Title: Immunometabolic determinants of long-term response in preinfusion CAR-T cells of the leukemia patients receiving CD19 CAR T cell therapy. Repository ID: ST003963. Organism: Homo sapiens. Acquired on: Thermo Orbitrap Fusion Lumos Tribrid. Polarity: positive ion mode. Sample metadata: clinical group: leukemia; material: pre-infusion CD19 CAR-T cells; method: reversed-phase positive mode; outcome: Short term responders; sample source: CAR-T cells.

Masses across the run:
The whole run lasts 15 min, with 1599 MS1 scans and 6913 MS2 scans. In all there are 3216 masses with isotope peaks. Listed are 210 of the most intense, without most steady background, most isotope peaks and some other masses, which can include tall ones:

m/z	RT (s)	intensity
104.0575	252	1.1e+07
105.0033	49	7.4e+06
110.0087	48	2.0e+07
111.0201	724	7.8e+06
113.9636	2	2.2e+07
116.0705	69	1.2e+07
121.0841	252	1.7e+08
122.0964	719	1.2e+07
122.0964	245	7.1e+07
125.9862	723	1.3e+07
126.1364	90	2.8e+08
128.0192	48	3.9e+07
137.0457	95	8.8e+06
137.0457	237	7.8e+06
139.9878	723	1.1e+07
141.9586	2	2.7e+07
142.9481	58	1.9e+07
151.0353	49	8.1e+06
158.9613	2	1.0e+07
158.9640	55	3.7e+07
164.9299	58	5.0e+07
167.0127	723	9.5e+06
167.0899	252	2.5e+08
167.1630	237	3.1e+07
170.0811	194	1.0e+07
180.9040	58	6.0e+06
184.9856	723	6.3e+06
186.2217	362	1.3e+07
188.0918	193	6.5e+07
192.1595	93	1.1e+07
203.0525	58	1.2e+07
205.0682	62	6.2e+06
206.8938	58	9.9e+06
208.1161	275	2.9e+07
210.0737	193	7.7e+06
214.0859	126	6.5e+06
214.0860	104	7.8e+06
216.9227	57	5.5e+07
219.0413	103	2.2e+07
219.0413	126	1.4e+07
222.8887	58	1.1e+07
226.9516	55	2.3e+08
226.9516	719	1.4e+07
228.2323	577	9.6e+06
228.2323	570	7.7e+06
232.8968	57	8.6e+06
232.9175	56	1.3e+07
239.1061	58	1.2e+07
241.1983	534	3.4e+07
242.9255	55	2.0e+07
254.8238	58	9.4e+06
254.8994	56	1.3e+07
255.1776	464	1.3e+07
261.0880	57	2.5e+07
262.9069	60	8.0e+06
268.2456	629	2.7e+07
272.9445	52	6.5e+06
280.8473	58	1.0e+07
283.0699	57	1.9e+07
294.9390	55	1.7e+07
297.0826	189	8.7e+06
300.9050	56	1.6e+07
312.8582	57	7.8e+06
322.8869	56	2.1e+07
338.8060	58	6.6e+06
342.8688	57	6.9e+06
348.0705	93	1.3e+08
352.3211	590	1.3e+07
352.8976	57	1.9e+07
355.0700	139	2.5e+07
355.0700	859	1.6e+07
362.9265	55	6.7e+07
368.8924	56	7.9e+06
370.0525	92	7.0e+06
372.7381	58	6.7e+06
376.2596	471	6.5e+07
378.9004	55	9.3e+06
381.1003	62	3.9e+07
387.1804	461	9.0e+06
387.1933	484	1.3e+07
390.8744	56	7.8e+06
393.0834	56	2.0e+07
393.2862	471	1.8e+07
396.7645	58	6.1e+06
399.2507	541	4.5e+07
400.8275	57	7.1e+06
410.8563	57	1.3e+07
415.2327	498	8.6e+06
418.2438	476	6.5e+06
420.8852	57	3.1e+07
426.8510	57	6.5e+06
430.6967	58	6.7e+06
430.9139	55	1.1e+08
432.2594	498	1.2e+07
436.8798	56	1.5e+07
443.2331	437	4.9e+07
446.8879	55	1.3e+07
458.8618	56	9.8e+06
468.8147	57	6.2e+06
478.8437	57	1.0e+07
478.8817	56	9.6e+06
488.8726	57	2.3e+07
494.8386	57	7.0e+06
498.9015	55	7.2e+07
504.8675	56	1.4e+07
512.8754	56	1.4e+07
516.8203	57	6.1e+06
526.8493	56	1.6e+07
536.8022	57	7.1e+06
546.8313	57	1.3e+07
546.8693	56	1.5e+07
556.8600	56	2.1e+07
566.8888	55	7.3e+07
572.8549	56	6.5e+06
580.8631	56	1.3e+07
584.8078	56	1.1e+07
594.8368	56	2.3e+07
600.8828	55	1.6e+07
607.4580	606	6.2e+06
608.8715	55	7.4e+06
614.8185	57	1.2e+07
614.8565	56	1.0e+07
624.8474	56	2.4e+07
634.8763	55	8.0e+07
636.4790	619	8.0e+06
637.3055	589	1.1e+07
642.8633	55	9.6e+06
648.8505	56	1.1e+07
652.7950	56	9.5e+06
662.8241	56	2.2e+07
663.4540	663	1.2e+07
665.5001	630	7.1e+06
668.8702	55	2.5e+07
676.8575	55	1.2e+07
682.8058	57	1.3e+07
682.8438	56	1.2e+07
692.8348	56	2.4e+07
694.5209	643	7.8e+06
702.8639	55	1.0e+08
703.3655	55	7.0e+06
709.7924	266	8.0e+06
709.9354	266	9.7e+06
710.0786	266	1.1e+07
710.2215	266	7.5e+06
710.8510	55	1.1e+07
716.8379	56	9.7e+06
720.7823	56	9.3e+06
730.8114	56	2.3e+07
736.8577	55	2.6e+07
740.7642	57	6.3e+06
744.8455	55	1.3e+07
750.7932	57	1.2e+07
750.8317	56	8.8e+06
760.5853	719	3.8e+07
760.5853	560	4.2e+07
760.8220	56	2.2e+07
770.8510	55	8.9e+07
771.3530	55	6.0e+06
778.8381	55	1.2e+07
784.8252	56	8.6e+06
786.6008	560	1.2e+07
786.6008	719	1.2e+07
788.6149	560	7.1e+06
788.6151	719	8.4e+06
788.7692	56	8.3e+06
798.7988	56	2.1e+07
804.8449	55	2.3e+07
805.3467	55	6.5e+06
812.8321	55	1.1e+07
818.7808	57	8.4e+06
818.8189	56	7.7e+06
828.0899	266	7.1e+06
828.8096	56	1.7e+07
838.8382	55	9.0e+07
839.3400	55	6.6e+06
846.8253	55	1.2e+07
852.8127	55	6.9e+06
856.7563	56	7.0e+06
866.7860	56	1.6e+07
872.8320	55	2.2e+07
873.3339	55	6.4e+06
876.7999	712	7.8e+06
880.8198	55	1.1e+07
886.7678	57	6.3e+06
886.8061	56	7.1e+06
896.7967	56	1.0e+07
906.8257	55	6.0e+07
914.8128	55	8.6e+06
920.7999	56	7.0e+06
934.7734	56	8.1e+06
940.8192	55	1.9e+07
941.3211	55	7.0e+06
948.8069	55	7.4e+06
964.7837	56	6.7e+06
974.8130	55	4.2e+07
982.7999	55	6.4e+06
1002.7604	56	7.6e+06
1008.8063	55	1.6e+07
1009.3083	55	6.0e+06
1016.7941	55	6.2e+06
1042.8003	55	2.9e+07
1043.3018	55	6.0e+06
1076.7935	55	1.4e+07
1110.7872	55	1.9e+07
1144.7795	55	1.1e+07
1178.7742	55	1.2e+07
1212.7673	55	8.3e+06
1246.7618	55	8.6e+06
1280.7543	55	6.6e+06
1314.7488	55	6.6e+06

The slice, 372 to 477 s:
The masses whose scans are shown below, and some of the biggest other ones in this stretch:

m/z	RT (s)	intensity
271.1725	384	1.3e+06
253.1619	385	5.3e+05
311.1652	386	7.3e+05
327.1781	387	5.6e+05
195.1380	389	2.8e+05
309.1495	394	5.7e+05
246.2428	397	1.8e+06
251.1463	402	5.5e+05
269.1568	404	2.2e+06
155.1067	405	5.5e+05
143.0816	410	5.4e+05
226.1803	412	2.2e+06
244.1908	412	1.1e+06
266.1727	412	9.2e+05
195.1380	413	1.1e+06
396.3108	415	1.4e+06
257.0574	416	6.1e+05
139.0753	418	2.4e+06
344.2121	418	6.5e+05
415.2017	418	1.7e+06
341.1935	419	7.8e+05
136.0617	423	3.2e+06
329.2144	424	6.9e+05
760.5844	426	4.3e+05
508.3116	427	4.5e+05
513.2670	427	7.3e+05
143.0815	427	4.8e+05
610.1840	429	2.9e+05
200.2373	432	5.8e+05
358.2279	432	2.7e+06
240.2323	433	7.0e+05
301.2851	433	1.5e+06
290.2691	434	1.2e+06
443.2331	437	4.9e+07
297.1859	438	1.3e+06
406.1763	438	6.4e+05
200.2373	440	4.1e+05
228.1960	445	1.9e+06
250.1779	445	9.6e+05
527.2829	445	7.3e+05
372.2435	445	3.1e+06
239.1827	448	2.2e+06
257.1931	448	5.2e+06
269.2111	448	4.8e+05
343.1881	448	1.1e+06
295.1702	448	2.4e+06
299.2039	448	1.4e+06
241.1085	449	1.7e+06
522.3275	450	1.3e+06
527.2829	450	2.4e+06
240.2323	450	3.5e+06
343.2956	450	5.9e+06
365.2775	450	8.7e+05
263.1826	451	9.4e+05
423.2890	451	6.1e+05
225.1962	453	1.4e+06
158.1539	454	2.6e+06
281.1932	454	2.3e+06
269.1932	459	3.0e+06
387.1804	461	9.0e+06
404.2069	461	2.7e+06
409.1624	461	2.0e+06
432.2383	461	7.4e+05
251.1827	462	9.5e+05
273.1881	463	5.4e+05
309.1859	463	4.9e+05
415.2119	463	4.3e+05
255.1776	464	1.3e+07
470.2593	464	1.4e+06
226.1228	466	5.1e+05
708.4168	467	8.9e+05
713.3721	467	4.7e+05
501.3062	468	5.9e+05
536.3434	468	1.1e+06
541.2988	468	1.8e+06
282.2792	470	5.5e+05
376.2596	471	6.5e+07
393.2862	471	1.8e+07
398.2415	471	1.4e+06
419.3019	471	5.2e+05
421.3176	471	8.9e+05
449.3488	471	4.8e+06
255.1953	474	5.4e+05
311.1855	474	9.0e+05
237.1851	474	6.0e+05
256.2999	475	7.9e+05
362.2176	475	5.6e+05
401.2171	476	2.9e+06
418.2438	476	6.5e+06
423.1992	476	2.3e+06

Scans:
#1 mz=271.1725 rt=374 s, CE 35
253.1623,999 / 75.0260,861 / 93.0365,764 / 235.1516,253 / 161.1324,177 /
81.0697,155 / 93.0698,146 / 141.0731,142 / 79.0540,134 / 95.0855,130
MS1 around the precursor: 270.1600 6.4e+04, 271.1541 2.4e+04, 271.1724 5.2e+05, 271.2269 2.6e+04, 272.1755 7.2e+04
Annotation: The ion is best explained as C15H27O2S+.
Peak formulas, by exact mass: 75.0260: C3H7S+ loss of C12H20O2; 79.0540: C6H7+ loss of C9H20O2S; 81.0697: C6H9+ loss of C9H18O2S; 93.0365: C3H9OS+ loss of C12H18O; 93.0698: C7H9+ loss of C8H18O2S; 95.0855: C7H11+ loss of C8H16O2S; 141.0731: C8H13S+ loss of C7H14O2; 161.1324: C12H17+; 235.1516: C15H23S+ loss of 2 H2O; 253.1623: C15H25OS+ loss of H2O

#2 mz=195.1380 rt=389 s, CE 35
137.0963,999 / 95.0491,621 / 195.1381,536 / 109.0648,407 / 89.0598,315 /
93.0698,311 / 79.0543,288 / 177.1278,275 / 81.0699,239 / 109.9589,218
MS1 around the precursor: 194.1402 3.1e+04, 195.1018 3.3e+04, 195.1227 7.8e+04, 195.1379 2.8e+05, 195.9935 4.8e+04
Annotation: Likely formula C12H18O2 ([M+H]+, ion C12H19O2+). (p = 0.90).
Peak formulas, by exact mass: 79.0543: C6H7+ loss of C6H12O2; 81.0699: C6H9+ loss of C6H10O2; 93.0698: C7H9+ loss of C5H10O2; 95.0491: C6H7O+ loss of C6H12O; 109.0648: C7H9O+ loss of C5H10O; 137.0963: C9H13O+ loss of C3H6O; 177.1278: C12H17O+ loss of H2O; 195.1381: C12H19O2+ precursor

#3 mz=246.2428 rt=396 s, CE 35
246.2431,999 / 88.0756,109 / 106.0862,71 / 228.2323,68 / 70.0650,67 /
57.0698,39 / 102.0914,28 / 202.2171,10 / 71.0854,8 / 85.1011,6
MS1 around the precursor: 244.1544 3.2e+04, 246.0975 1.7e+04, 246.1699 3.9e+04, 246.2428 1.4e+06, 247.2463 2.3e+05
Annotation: Composition C14H32NO2+; not identified further. (p = 1.00).
Peak formulas, by exact mass: 57.0698: C4H9+ loss of C10H23NO2; 71.0854: C5H11+ loss of C9H21NO2; 85.1011: C6H13+ loss of C8H19NO2; 202.2171: C12H28NO+ loss of C2H4O; 228.2323: C14H30NO+ loss of H2O; 246.2431: C14H32NO2+ precursor

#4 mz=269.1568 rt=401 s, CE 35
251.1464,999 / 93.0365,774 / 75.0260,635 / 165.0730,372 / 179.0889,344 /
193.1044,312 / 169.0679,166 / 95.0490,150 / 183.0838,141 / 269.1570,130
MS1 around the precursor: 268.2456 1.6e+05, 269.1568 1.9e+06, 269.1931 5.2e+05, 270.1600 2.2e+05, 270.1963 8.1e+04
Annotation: Level 4: C15H25O2S+.
Peak formulas, by exact mass: 75.0260: C3H7S+ loss of C12H18O2; 93.0365: C3H9OS+ loss of C12H16O; 95.0490: C6H7O+ loss of C9H18OS; 165.0730: C10H13S+ loss of C5H12O2; 169.0679: C9H13OS+ loss of C6H12O; 179.0889: C11H15S+ loss of C4H10O2; 183.0838: C10H15OS+ loss of C5H10O; 193.1044: C12H17S+ loss of C3H8O2; 251.1464: C15H23OS+ loss of H2O; 269.1570: C15H25O2S+ precursor

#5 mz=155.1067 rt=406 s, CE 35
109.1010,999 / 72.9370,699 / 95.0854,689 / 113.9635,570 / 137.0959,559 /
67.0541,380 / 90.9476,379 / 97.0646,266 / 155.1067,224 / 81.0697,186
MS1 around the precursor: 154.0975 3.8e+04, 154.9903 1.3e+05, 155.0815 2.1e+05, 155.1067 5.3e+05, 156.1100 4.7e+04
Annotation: Likely formula C9H14O2 ([M+H]+, ion C9H15O2+). (p = 0.92).
Peak formulas, by exact mass: 67.0541: C5H7+ loss of C4H8O2; 81.0697: C6H9+ loss of C3H6O2; 95.0854: C7H11+ loss of C2H4O2; 97.0646: C6H9O+ loss of C3H6O; 109.1010: C8H13+ loss of CH2O2; 137.0959: C9H13O+ loss of H2O; 155.1067: C9H15O2+ precursor

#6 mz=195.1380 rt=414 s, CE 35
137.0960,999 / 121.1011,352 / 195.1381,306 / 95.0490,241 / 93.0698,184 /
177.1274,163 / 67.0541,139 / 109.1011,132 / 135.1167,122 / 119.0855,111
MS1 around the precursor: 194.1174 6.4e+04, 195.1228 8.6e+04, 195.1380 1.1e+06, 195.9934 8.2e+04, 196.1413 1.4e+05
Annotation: Composition C12H19O2+; not identified further. (p = 1.00).
Peak formulas, by exact mass: 67.0541: C5H7+ loss of C7H12O2; 93.0698: C7H9+ loss of C5H10O2; 95.0490: C6H7O+ loss of C6H12O; 109.1011: C8H13+ loss of C4H6O2; 119.0855: C9H11+ loss of C3H8O2; 121.1011: C9H13+ loss of C3H6O2; 135.1167: C10H15+ loss of C2H4O2; 137.0960: C9H13O+ loss of C3H6O; 177.1274: C12H17O+ loss of H2O; 195.1381: C12H19O2+ precursor

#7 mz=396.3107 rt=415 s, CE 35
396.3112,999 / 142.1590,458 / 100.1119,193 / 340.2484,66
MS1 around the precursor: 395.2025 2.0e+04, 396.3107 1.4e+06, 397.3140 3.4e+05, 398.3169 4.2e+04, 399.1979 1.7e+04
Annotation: Tentative composition C23H42NO4+. (p = 0.73).
Peak formulas, by exact mass: 100.1119: C6H14N+; 142.1590: C9H20N+; 340.2484: C19H34NO4+ loss of C4H8; 396.3112: C23H42NO4+ precursor

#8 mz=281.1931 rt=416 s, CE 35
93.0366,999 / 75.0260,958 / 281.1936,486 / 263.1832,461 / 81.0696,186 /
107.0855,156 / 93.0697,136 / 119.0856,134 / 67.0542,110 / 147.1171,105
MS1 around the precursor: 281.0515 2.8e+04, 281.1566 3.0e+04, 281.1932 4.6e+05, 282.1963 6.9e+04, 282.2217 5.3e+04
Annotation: Formula only (level 4): ion C17H29OS+; adduct uncertain.
Peak formulas, by exact mass: 67.0542: C5H7+; 75.0260: C3H7S+; 81.0696: C6H9+; 93.0366: C3H9OS+ loss of C14H20; 93.0697: C7H9+ loss of C10H20OS; 107.0855: C8H11+ loss of C9H18OS; 119.0856: C9H11+ loss of C8H18OS; 147.1171: C11H15+ loss of C6H14OS; 263.1832: C17H27S+ loss of H2O; 281.1936: C17H29OS+ precursor

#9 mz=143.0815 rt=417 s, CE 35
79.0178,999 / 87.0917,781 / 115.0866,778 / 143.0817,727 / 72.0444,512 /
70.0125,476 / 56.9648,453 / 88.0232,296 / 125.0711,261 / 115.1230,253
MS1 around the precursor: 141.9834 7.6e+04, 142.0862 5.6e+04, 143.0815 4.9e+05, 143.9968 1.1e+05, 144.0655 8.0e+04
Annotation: Composition C6H11N2O2+; not identified further. (p = 0.98).
Peak formulas, by exact mass: 72.0444: C3H6NO+ loss of C3H5NO; 79.0178: C5H3O+; 87.0917: C4H11N2+ loss of C2O2; 115.0866: C5H11N2O+ loss of CO; 125.0711: C6H9N2O+ loss of H2O; 143.0817: C6H11N2O2+ precursor

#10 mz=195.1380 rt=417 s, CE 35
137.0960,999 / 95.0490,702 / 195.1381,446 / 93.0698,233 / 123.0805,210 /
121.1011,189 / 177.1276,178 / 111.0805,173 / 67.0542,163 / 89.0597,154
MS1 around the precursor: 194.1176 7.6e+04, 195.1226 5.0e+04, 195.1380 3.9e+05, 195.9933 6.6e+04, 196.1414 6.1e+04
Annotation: Composition C12H19O2+; not identified further. (p = 1.00).
Peak formulas, by exact mass: 67.0542: C5H7+ loss of C7H12O2; 93.0698: C7H9+ loss of C5H10O2; 95.0490: C6H7O+ loss of C6H12O; 111.0805: C7H11O+ loss of C5H8O; 121.1011: C9H13+ loss of C3H6O2; 123.0805: C8H11O+ loss of C4H8O; 137.0960: C9H13O+ loss of C3H6O; 177.1276: C12H17O+ loss of H2O; 195.1381: C12H19O2+ precursor

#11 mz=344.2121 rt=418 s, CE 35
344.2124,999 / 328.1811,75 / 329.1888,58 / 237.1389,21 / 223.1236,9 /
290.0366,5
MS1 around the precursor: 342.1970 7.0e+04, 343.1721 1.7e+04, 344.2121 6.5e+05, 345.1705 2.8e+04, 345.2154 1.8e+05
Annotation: Composition C23H26N3+; not identified further. (p = 1.00).
Peak formulas, by exact mass: 223.1236: C15H15N2+ loss of C8H11N; 237.1389: C16H17N2+ loss of C7H9N; 328.1811: C22H22N3+ loss of CH4; 329.1888: C22H23N3+•; 344.2124: C23H26N3+ precursor

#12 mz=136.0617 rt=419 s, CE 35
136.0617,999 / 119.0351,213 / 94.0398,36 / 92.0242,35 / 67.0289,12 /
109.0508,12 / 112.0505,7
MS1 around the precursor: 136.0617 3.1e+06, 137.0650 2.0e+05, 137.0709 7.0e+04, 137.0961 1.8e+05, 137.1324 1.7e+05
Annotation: Neutral formula C5H5N5 ([M+H]+); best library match Adenine, SMILES c1(N)ncnc2[nH]cnc12. (Organoheterocyclic compounds / Imidazopyrimidines).
Peak formulas, by exact mass: 67.0289: C3H3N2+ loss of C2H3N3; 92.0242: C4H2N3+ loss of CH4N2; 94.0398: C4H4N3+ loss of CH2N2; 109.0508: C4H5N4+ loss of HCN; 119.0351: C5H3N4+ loss of NH3; 136.0617: C5H6N5+ precursor

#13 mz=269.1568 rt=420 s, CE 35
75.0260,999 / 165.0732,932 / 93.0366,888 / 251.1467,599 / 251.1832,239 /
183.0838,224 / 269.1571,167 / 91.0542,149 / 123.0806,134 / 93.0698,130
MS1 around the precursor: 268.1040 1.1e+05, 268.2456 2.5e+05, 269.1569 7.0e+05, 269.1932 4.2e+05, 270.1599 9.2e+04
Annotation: The ion is best explained as C15H25O2S+.
Peak formulas, by exact mass: 75.0260: C3H7S+ loss of C12H18O2; 91.0542: C7H7+ loss of C8H18O2S; 93.0366: C3H9OS+ loss of C12H16O; 93.0698: C7H9+ loss of C8H16O2S; 123.0806: C8H11O+ loss of C7H14OS; 165.0732: C10H13S+ loss of C5H12O2; 183.0838: C10H15OS+ loss of C5H10O; 251.1467: C15H23OS+ loss of H2O; 269.1571: C15H25O2S+ precursor

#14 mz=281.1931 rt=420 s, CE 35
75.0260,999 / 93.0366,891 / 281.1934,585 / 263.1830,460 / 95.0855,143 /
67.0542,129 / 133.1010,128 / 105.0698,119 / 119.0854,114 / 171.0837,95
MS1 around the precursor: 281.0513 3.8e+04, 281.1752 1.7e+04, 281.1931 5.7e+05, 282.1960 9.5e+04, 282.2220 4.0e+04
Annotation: The ion is best explained as C17H29OS+.
Peak formulas, by exact mass: 67.0542: C5H7+; 75.0260: C3H7S+; 93.0366: C3H9OS+ loss of C14H20; 95.0855: C7H11+ loss of C10H18OS; 105.0698: C8H9+ loss of C9H20OS; 119.0854: C9H11+ loss of C8H18OS; 133.1010: C10H13+ loss of C7H16OS; 171.0837: C9H15OS+ loss of C8H14; 263.1830: C17H27S+ loss of H2O; 281.1934: C17H29OS+ precursor

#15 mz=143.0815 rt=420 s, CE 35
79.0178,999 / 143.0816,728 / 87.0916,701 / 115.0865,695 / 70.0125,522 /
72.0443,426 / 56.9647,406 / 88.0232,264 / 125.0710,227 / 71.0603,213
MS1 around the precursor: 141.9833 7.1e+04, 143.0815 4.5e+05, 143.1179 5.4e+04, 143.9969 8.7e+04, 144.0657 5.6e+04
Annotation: Composition C6H11N2O2+; not identified further. (p = 0.99).
Peak formulas, by exact mass: 71.0603: C3H7N2+ loss of C3H4O2; 72.0443: C3H6NO+ loss of C3H5NO; 79.0178: C5H3O+; 87.0916: C4H11N2+ loss of C2O2; 115.0865: C5H11N2O+ loss of CO; 125.0710: C6H9N2O+ loss of H2O; 143.0816: C6H11N2O2+ precursor
Candidates for C6H10N2O2 [M+H]+, with the chance of each: piperazine-1,4-dicarbaldehyde, O=CN1CCN(C=O)CC1, p=20%; Cyclo(-Ala-Ala), CC1NC(=O)C(C)NC1=O, p=13%; 2-methyl-3-oxopiperazine-1-carbaldehyde, CC1C(=O)NCCN1C=O, p=7%; other, p=60%

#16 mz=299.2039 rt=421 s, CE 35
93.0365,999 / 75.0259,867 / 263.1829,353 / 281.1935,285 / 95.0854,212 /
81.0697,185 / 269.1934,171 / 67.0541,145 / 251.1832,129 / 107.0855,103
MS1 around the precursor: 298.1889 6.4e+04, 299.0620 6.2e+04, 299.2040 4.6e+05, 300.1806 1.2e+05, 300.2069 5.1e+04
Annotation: Tentative composition C17H31O2S+. (p = 0.51).
Peak formulas, by exact mass: 67.0541: C5H7+; 75.0259: C3H7S+; 81.0697: C6H9+; 93.0365: C3H9OS+; 95.0854: C7H11+; 107.0855: C8H11+ loss of C9H20O2S; 251.1832: C16H27S+ loss of CH4O2; 263.1829: C17H27S+ loss of 2 H2O; 269.1934: C16H29OS+ loss of CH2O; 281.1935: C17H29OS+ loss of H2O

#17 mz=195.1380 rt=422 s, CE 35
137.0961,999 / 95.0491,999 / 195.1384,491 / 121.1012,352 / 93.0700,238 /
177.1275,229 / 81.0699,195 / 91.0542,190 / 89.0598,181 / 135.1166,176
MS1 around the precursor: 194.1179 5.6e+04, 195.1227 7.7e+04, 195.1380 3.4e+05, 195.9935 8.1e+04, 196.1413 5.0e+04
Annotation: Precursor ion composition C12H19O2+; no structure assigned.
Peak formulas, by exact mass: 81.0699: C6H9+ loss of C6H10O2; 91.0542: C7H7+ loss of C5H12O2; 93.0700: C7H9+ loss of C5H10O2; 95.0491: C6H7O+ loss of C6H12O; 121.1012: C9H13+ loss of C3H6O2; 135.1166: C10H15+ loss of C2H4O2; 137.0961: C9H13O+ loss of C3H6O; 177.1275: C12H17O+ loss of H2O; 195.1384: C12H19O2+ precursor

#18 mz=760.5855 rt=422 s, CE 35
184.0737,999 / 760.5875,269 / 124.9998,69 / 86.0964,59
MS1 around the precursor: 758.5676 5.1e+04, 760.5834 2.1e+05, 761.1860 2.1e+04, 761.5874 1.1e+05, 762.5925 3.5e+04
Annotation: Level 3: PC 34:1 | C42H82NO8P | [M+H]+.
Peak formulas, by exact mass: 86.0964: C5H12N+; 124.9998: C2H6O4P+; 184.0737: C5H15NO4P+; 760.5875: C42H83NO8P+ precursor

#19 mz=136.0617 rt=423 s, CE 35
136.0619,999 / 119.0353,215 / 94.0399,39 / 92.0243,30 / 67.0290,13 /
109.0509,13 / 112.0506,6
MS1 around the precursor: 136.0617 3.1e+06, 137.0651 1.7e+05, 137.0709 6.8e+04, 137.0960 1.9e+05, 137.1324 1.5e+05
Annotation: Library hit: Adenine; C5H5N5; [M+H]+; n1cnc(N)c2nc[nH]c12. (Imidazopyrimidines).
Peak formulas, by exact mass: 67.0290: C3H3N2+ loss of C2H3N3; 92.0243: C4H2N3+ loss of CH4N2; 94.0399: C4H4N3+ loss of CH2N2; 109.0509: C4H5N4+ loss of HCN; 119.0353: C5H3N4+ loss of NH3; 136.0619: C5H6N5+ precursor

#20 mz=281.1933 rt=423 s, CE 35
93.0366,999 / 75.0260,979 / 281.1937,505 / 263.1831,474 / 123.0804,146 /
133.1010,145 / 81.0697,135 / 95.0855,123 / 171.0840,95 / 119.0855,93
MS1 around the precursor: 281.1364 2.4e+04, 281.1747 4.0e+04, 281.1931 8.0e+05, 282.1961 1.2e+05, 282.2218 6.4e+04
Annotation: Formula only (level 4): ion C17H29OS+; adduct uncertain.
Peak formulas, by exact mass: 75.0260: C3H7S+; 81.0697: C6H9+; 93.0366: C3H9OS+ loss of C14H20; 95.0855: C7H11+ loss of C10H18OS; 119.0855: C9H11+ loss of C8H18OS; 123.0804: C8H11O+ loss of C9H18S; 133.1010: C10H13+ loss of C7H16OS; 171.0840: C9H15OS+ loss of C8H14; 263.1831: C17H27S+ loss of H2O; 281.1937: C17H29OS+ precursor

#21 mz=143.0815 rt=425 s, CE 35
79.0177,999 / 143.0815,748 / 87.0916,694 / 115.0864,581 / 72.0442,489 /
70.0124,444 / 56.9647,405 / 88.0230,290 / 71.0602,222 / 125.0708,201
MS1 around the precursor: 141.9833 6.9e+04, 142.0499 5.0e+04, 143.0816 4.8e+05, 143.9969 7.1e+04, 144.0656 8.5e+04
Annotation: Composition C6H11N2O2+; not identified further. (p = 0.99).
Peak formulas, by exact mass: 71.0602: C3H7N2+ loss of C3H4O2; 72.0442: C3H6NO+ loss of C3H5NO; 79.0177: C5H3O+; 87.0916: C4H11N2+ loss of C2O2; 115.0864: C5H11N2O+ loss of CO; 125.0708: C6H9N2O+ loss of H2O; 143.0815: C6H11N2O2+ precursor
Candidates for C6H10N2O2 [M+H]+, with the chance of each: piperazine-1,4-dicarbaldehyde, O=CN1CCN(C=O)CC1, p=20%; Cyclo(-Ala-Ala), CC1NC(=O)C(C)NC1=O, p=13%; 2-methyl-3-oxopiperazine-1-carbaldehyde, CC1C(=O)NCCN1C=O, p=7%; other, p=60%

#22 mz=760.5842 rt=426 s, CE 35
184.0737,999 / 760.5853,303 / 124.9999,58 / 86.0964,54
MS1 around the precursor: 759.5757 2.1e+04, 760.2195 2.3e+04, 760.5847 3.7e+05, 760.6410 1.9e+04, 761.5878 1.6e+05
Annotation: [M+H]+ of PC 34:1, C42H82NO8P (rule-based lipid annotation).
Peak formulas, by exact mass: 86.0964: C5H12N+; 124.9999: C2H6O4P+; 184.0737: C5H15NO4P+; 760.5853: C42H83NO8P+ precursor

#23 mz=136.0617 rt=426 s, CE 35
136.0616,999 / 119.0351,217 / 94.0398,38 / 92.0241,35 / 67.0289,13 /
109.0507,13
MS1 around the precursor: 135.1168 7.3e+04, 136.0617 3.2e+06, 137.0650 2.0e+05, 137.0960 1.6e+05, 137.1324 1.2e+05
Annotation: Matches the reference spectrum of Adenine. Formula C5H5N5, ion [M+H]+, structure Nc1ncnc2[nH]cnc12. Compound class: Imidazopyrimidines.
Peak formulas, by exact mass: 67.0289: C3H3N2+ loss of C2H3N3; 92.0241: C4H2N3+ loss of CH4N2; 94.0398: C4H4N3+ loss of CH2N2; 109.0507: C4H5N4+ loss of HCN; 119.0351: C5H3N4+ loss of NH3; 136.0616: C5H6N5+ precursor

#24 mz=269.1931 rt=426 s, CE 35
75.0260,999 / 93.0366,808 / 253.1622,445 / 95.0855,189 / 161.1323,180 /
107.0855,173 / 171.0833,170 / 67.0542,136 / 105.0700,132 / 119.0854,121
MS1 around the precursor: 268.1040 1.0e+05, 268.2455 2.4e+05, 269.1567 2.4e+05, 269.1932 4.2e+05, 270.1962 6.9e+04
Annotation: Tentative formulas, best first: C16H29OS+, score 0.79. Assuming C16H29OS+: fragments: 253.1622 C15H25OS+, 171.0833 C9H15OS+, 161.1323 C12H17+, 119.0854 C9H11+, 107.0855 C8H11+, 105.0700 C8H9+, 95.0855 C7H11+, 93.0366 C3H9OS+, 75.0260 C3H7S+, 67.0542 C5H7+. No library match.

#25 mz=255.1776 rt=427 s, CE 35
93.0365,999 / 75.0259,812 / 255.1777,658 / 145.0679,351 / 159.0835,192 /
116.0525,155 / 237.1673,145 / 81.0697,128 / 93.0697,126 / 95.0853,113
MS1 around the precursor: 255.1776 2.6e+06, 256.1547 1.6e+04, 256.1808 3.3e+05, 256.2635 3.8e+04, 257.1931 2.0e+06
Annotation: Precursor ion composition C15H27OS+; no structure assigned.
Peak formulas, by exact mass: 75.0259: C3H7S+ loss of C12H20O; 81.0697: C6H9+ loss of C9H18OS; 93.0365: C3H9OS+ loss of C12H18; 93.0697: C7H9+ loss of C8H18OS; 95.0853: C7H11+ loss of C8H16OS; 145.0679: C7H13OS+ loss of C8H14; 159.0835: C8H15OS+ loss of C7H12; 237.1673: C15H25S+ loss of H2O; 255.1777: C15H27OS+ precursor

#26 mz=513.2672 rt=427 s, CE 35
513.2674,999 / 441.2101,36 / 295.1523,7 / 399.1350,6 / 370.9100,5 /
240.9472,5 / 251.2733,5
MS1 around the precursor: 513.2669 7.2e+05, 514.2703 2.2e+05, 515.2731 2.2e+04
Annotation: [M+Na]+ of C24H42O10, probably O=C(CCCCC(=O)OCCCCOC(=O)CCCCC(=O)OCCCCO)OCCCCO. (p = 0.73). Class: Carboxylic acids and derivatives. Another ion of the same compound would help confirm this.
Peak formulas, by exact mass: 251.2733: C18H35+; 295.1523: C14H24NaO5+; 513.2674: C24H42NaO10+ precursor

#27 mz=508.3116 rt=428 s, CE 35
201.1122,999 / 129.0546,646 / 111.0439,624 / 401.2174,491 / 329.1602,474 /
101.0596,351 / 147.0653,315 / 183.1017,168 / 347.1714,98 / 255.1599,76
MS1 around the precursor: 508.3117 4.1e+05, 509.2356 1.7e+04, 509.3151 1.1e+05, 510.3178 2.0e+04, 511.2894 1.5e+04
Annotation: Elutes with scan 26, and the two masses fit one molecule, C24H42O10, as [M+Na]+ there and [M+NH4]+ here. [M+NH4]+ of C24H42O10, probably O=C(CCCCC(=O)OCCCCOC(=O)CCCCC(=O)OCCCCO)OCCCCO. (p = 0.77). Class: Carboxylic acids and derivatives.
Peak formulas, by exact mass: 101.0596: C5H9O2+; 111.0439: C6H7O2+; 129.0546: C6H9O3+; 147.0653: C6H11O4+; 183.1017: C10H15O3+; 201.1122: C10H17O4+ (*C(=O)CCCCC(=O)OCCCCO); 255.1599: C14H23O4+
Candidates for C24H42O10 [M+NH4]+, with the chance of each: O=C(CCCCC(=O)OCCCCOC(=O)CCCCC(=O)OCCCCO)OCCCCO, p=77%; other, p=23%

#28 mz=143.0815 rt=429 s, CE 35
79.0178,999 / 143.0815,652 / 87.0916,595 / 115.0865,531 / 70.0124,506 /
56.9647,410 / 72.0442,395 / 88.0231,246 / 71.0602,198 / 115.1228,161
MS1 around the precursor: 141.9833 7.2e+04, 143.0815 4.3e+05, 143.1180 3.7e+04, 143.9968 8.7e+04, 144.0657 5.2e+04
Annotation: Composition C6H11N2O2+; not identified further. (p = 0.99).
Peak formulas, by exact mass: 71.0602: C3H7N2+ loss of C3H4O2; 72.0442: C3H6NO+ loss of C3H5NO; 79.0178: C5H3O+; 87.0916: C4H11N2+ loss of C2O2; 115.0865: C5H11N2O+ loss of CO; 143.0815: C6H11N2O2+ precursor
Candidates for C6H10N2O2 [M+H]+, with the chance of each: piperazine-1,4-dicarbaldehyde, O=CN1CCN(C=O)CC1, p=20%; Cyclo(-Ala-Ala), CC1NC(=O)C(C)NC1=O, p=13%; 2-methyl-3-oxopiperazine-1-carbaldehyde, CC1C(=O)NCCN1C=O, p=7%; other, p=60%

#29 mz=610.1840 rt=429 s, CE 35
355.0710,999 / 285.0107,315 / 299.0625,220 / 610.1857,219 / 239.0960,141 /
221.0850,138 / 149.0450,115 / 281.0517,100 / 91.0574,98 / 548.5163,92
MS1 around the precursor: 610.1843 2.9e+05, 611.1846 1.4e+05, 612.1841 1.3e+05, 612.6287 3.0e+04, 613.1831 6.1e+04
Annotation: Reads as siloxane background ion. (p = 0.95)

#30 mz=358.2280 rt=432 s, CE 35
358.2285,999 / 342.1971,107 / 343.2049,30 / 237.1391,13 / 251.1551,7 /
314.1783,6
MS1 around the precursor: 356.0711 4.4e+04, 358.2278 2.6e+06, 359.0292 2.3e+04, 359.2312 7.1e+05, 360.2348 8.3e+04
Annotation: Composition C24H28N3+; not identified further. (p = 1.00). Class: Benzene and substituted derivatives.
Peak formulas, by exact mass: 237.1391: C16H17N2+ loss of C8H11N; 251.1551: C17H19N2+ loss of C7H9N; 342.1971: C23H24N3+ loss of CH4; 343.2049: C23H25N3+•; 358.2285: C24H28N3+ precursor

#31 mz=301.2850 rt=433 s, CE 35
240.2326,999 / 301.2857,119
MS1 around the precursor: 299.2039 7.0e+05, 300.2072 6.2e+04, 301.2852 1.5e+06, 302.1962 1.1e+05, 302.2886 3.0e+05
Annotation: Likely formula C17H36N2O2 ([M+H]+, ion C17H37N2O2+). (p = 0.91). Class: Fatty Acyls.
Peak formulas, by exact mass: 240.2326: C15H30NO+ loss of C2H7NO; 301.2857: C17H37N2O2+ precursor
Candidates for C17H36N2O2 [M+H]+, with the chance of each: lauramidopropyl dimethylamine oxide, CCCCCCCCCCCC(=O)NCCC[N+](C)(C)[O-], p=54%; other, p=46%

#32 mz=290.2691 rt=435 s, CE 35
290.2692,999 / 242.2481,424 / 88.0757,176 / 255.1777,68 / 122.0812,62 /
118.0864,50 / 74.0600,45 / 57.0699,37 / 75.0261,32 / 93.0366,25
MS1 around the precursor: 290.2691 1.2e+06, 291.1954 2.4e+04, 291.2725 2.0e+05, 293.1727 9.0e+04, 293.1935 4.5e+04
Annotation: Composition C16H36NO3+; not identified further. (p = 0.99). Class: Organonitrogen compounds.
Peak formulas, by exact mass: 57.0699: C4H9+; 74.0600: C3H8NO+; 88.0757: C4H10NO+; 118.0864: C5H12NO2+ loss of C11H24O; 122.0812: C4H12NO3+ loss of C12H24; 242.2481: C15H32NO+ loss of CH4O2; 290.2692: C16H36NO3+ precursor

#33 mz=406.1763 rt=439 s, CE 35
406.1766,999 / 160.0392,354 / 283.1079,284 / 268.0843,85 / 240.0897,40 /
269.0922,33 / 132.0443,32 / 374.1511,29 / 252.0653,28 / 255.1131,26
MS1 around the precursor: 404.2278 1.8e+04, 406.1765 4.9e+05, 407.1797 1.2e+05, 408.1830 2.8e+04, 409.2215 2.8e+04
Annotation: Likely formula C23H23N3O4 ([M+H]+, ion C23H24N3O4+). (p = 0.88).
Peak formulas, by exact mass: 132.0443: C8H6NO+; 160.0392: C9H6NO2+; 240.0897: C14H12N2O2+•; 252.0653: C15H10NO3+ loss of C8H14N2O; 255.1131: C15H15N2O2+ loss of C8H9NO2; 268.0843: C15H12N2O3+•; 269.0922: C15H13N2O3+ loss of C8H11NO; 283.1079: C16H15N2O3+ loss of C7H9NO; 374.1511: C22H20N3O3+ loss of CH4O; 406.1766: C23H24N3O4+ precursor

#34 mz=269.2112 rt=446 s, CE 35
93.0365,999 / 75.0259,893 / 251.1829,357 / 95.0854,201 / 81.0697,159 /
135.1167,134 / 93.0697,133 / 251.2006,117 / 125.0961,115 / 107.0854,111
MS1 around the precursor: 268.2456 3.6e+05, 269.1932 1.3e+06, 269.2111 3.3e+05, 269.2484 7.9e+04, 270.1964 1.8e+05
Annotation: Tentative composition C16H29O3+. This spectrum alone may not be enough to confirm it. Much of the strong signal is not assigned to this ion. The spectrum may be mixed.

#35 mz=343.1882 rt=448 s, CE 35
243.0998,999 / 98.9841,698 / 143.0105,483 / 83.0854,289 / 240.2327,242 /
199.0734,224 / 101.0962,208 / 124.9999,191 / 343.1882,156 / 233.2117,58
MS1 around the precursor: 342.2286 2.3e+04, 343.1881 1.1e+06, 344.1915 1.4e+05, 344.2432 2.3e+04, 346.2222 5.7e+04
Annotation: Tentatively bis(2-butoxyethyl) 2-hydroxyethyl phosphate, CCCCOCCOP(=O)(OCCO)OCCOCCCC (C14H31O7P, [M+H]+). (p = 0.62). Class: Organic phosphoric acids and derivatives.
Peak formulas, by exact mass: 83.0854: C6H11+; 98.9841: H4O4P+; 101.0962: C6H13O+; 124.9999: C2H6O4P+; 143.0105: C2H8O5P+; 199.0734: C6H16O5P+ loss of C8H16O2; 233.2117: C13H29O3+ loss of CH3O4P; 243.0998: C8H20O6P+ loss of C6H12O; 343.1882: C14H32O7P+ precursor
Candidates for C14H31O7P [M+H]+, with the chance of each: bis(2-butoxyethyl) 2-hydroxyethyl phosphate, CCCCOCCOP(=O)(OCCO)OCCOCCCC, p=62%; CCCCOCCOCCOP(=O)(O)OCCOCCCC (in silico), p=5%; other, p=33%

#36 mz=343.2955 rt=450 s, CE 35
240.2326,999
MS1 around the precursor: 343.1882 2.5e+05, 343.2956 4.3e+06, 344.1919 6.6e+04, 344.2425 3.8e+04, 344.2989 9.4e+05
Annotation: Composition C19H39N2O3+; not identified further. (p = 1.00). Class: Carboxylic acids and derivatives.
Peak formulas, by exact mass: 240.2326: C15H30NO+ loss of C4H9NO2

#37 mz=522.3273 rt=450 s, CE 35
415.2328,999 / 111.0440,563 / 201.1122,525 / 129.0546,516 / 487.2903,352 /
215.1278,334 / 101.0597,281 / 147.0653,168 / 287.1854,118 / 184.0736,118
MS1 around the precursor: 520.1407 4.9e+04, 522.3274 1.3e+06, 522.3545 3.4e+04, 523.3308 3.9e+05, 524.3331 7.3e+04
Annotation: Likely formula C25H44O10 ([M+NH4]+, ion C25H48NO10+). (p = 0.95).
Peak formulas, by exact mass: 101.0597: C5H9O2+; 111.0440: C6H7O2+; 129.0546: C6H9O3+; 147.0653: C6H11O4+; 201.1122: C10H17O4+; 215.1278: C11H19O4+; 287.1854: C15H27O5+; 487.2903: C25H43O9+ loss of H2O + NH3

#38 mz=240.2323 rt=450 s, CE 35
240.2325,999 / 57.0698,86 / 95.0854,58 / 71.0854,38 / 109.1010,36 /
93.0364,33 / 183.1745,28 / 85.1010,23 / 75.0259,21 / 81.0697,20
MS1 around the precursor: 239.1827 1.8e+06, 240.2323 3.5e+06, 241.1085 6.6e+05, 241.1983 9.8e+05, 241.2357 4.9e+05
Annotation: Comes out with scan 36, which has this ion among its fragments, so it may be a piece broken off in the ion source. Going by this scan only: Composition C15H30NO+; not identified further. Possibly formed in the source. (p = 1.00).
Peak formulas, by exact mass: 57.0698: C4H9+ loss of C11H21NO; 71.0854: C5H11+ loss of C10H19NO; 81.0697: C6H9+ loss of C9H21NO; 85.1010: C6H13+ loss of C9H17NO; 95.0854: C7H11+ loss of C8H19NO; 109.1010: C8H13+ loss of C7H17NO; 183.1745: C12H23O+ loss of C3H7N; 240.2325: C15H30NO+ precursor

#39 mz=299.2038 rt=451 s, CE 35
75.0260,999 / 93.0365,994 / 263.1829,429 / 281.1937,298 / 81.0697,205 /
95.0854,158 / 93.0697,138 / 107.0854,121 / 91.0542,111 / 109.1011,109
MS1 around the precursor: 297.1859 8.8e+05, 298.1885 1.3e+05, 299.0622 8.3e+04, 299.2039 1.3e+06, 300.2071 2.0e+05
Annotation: Tentative composition C17H31O2S+. (p = 0.51).
Peak formulas, by exact mass: 75.0260: C3H7S+; 81.0697: C6H9+; 91.0542: C7H7+; 93.0365: C3H9OS+; 93.0697: C7H9+; 95.0854: C7H11+; 107.0854: C8H11+ loss of C9H20O2S; 109.1011: C8H13+ loss of C9H18O2S; 263.1829: C17H27S+ loss of 2 H2O; 281.1937: C17H29OS+ loss of H2O

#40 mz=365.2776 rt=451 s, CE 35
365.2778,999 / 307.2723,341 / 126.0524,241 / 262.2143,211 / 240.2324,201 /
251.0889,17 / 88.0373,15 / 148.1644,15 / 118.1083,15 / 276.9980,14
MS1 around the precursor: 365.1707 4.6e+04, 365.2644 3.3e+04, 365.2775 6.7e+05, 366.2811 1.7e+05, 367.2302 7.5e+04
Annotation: Lauramidopropyl betaine, CCCCCCCCCCCC(=O)NCCC[N+](C)(C)CC(=O)[O-] or a close isomer (C19H38N2O3, [M+Na]+). (p = 0.94). Class: Carboxylic acids and derivatives.
Peak formulas, by exact mass: 126.0524: C4H9NNaO2+; 240.2324: C15H30NO+ loss of C4H8NNaO2; 262.2143: C15H29NNaO+ loss of C4H9NO2; 307.2723: C17H36N2NaO+ loss of C2H2O2; 365.2778: C19H38N2NaO3+ precursor

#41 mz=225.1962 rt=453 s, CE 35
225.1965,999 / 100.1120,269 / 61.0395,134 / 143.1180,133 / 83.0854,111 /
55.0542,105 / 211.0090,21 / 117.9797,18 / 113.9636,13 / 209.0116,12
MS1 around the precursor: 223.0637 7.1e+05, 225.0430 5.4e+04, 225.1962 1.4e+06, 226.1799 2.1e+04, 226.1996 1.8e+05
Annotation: Neutral formula C13H24N2O ([M+H]+); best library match Dicyclohexylurea, SMILES O=C(NC1CCCCC1)NC1CCCCC1. Compound class: Organic acids and derivatives / Organic carbonic acids and derivatives.
Peak formulas, by exact mass: 55.0542: C4H7+ loss of C9H18N2O; 83.0854: C6H11+ (*C1CCCCC1); 100.1120: C6H14N+ (*NC1CCCCC1); 143.1180: C7H15N2O+ (*NC(=O)NC1CCCCC1); 225.1965: C13H25N2O+ precursor

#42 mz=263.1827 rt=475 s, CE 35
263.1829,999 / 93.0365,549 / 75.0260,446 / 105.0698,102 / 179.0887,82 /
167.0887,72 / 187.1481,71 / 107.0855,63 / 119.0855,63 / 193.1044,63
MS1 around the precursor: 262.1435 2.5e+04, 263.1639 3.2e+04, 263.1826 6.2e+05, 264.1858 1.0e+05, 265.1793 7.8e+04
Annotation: This mass peaks at the same time as that of scan 8, which has this ion among its fragments, so it may be a piece formed before the scan. Without that clue: Low-mass fragments fit 119.0855 C9H11+, 107.0855 C8H11+, 105.0698 C8H9+. No formula scored well. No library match.

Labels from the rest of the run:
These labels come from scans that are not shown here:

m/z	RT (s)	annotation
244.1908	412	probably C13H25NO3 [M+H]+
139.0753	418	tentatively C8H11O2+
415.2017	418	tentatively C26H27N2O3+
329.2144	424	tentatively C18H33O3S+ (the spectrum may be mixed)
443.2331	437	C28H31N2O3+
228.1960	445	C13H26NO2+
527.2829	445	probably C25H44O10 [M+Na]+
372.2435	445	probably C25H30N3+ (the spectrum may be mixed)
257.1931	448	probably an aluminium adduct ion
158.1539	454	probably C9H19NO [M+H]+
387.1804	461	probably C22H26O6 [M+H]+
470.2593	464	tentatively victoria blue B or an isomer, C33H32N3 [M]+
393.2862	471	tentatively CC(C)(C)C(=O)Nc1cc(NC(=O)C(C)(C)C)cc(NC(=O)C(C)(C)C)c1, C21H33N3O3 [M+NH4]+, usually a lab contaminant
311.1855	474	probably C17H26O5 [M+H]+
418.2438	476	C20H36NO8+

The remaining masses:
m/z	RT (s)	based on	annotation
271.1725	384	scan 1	C15H27O2S+
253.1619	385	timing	probably an in-source fragment of the molecule that gives 271.1725 (C15H27O2S+)
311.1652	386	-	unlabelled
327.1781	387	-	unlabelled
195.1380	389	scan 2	probably C12H18O2 [M+H]+
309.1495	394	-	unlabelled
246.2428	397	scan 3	C14H32NO2+
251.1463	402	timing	probably an in-source fragment of the molecule that gives 269.1568 (C15H25O2S+)
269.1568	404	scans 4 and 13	C15H25O2S+
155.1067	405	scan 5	probably C9H14O2 [M+H]+
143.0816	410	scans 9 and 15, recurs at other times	C6H11N2O2+ (perhaps background, or a peak's tail)
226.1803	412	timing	probably [M+H-H2O]+ of the molecule that gives 244.1908 (C13H25NO3)
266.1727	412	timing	probably [M+Na]+ of the molecule that gives 244.1908 (C13H25NO3)
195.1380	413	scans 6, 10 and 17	C12H19O2+
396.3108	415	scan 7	tentatively C23H42NO4+
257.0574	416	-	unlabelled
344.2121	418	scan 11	C23H26N3+
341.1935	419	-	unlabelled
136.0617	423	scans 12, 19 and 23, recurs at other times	putatively Adenine, C5H5N5 [M+H]+ (perhaps background, or a peak's tail)
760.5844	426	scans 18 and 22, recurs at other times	PC 34:1, C42H82NO8P [M+H]+ (perhaps background, or a peak's tail)
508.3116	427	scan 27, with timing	probably [M+NH4]+ of the molecule that gives 513.2670 (C24H42O10), usually a lab contaminant
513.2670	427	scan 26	likely O=C(CCCCC(=O)OCCCCOC(=O)CCCCC(=O)OCCCCO)OCCCCO, C24H42O10 [M+Na]+, usually a lab contaminant
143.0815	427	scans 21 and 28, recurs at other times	C6H11N2O2+ (perhaps background, or a peak's tail)
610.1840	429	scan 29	probably a siloxane background ion
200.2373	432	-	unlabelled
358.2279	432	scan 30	C24H28N3+
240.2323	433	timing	probably an in-source fragment of the molecule that gives 301.2851 (C17H36N2O2)
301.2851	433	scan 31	probably C17H36N2O2 [M+H]+
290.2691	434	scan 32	C16H36NO3+
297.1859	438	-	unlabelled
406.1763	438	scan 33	probably C23H23N3O4 [M+H]+
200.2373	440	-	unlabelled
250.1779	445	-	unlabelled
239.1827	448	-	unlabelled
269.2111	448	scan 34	tentatively C16H29O3+ (the spectrum may be mixed)
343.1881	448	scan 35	tentatively bis(2-butoxyethyl) 2-hydroxyethyl phosphate, C14H31O7P [M+H]+, usually a lab contaminant
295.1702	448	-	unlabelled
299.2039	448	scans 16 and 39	tentatively C17H31O2S+
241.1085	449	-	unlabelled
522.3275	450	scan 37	probably C25H44O10 [M+NH4]+
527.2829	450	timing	probably [M+Na]+ of the molecule that gives 522.3275 (C25H44O10)
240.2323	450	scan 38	C15H30NO+
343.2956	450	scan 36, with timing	probably [M+H]+ of the molecule that gives 365.2775 (Lauramidopropyl betaine or an isomer), usually a lab contaminant
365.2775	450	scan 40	Lauramidopropyl betaine or an isomer, C19H38N2O3 [M+Na]+, usually a lab contaminant
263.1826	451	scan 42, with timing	probably an in-source fragment of the molecule that gives 281.1932 (C17H29OS+)
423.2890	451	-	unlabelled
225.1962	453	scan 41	putatively Dicyclohexylurea, C13H24N2O [M+H]+, usually a lab contaminant
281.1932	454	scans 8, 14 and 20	C17H29OS+
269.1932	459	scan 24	unlabelled
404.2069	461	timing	probably [M+NH4]+ of the molecule that gives 387.1804 (C22H26O6)
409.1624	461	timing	probably [M+Na]+ of the molecule that gives 387.1804 (C22H26O6)
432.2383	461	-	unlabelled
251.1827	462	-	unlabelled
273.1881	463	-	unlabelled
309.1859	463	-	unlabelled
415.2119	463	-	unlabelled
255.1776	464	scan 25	C15H27OS+
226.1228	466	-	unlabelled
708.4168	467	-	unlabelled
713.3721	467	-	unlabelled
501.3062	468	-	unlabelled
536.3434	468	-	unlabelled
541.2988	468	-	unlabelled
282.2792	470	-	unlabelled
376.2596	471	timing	probably [M+H]+ of the molecule that gives 393.2862 (C21H33N3O3), usually a lab contaminant
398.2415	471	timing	probably [M+Na]+ of the molecule that gives 393.2862 (C21H33N3O3), usually a lab contaminant
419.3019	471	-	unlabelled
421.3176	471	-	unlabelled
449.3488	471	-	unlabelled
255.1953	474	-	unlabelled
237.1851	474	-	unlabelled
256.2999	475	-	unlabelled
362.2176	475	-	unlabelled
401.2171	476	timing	probably [M+H]+ of the molecule that gives 418.2438 (C20H32O8)
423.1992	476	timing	probably [M+Na]+ of the molecule that gives 418.2438 (C20H32O8)

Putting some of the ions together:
- At 412 s, 3 masses probably come from one molecule, C13H25NO3: 244.1908 [M+H]+, 266.1727 [M+Na]+ and 226.1803 [M+H-H2O]+.
- At 427 s, 2 masses probably come from one molecule, likely O=C(CCCCC(=O)OCCCCOC(=O)CCCCC(=O)OCCCCO)OCCCCO (C24H42O10), usually a lab contaminant: 513.2670 [M+Na]+ and 508.3116 [M+NH4]+.
- At 433 s, 2 masses probably come from one molecule, C17H36N2O2: 301.2851 [M+H]+ and 240.2323 fragment.
- At 450 s, 2 masses probably come from one molecule, C25H44O10: 522.3275 [M+NH4]+ and 527.2829 [M+Na]+.
- At 450 s, 2 masses probably come from one molecule, Lauramidopropyl betaine or an isomer (C19H38N2O3), usually a lab contaminant: 365.2775 [M+Na]+ and 343.2956 [M+H]+.
- At 461 s, 3 masses probably come from one molecule, C22H26O6: 387.1804 [M+H]+, 409.1624 [M+Na]+ and 404.2069 [M+NH4]+.
- At 471 s, 3 masses probably come from one molecule, tentatively CC(C)(C)C(=O)Nc1cc(NC(=O)C(C)(C)C)cc(NC(=O)C(C)(C)C)c1 (C21H33N3O3), usually a lab contaminant: 393.2862 [M+NH4]+, 376.2596 [M+H]+ and 398.2415 [M+Na]+.
- At 476 s, 3 masses probably come from one molecule, C20H32O8: 418.2438 [M+NH4]+, 401.2171 [M+H]+ and 423.1992 [M+Na]+.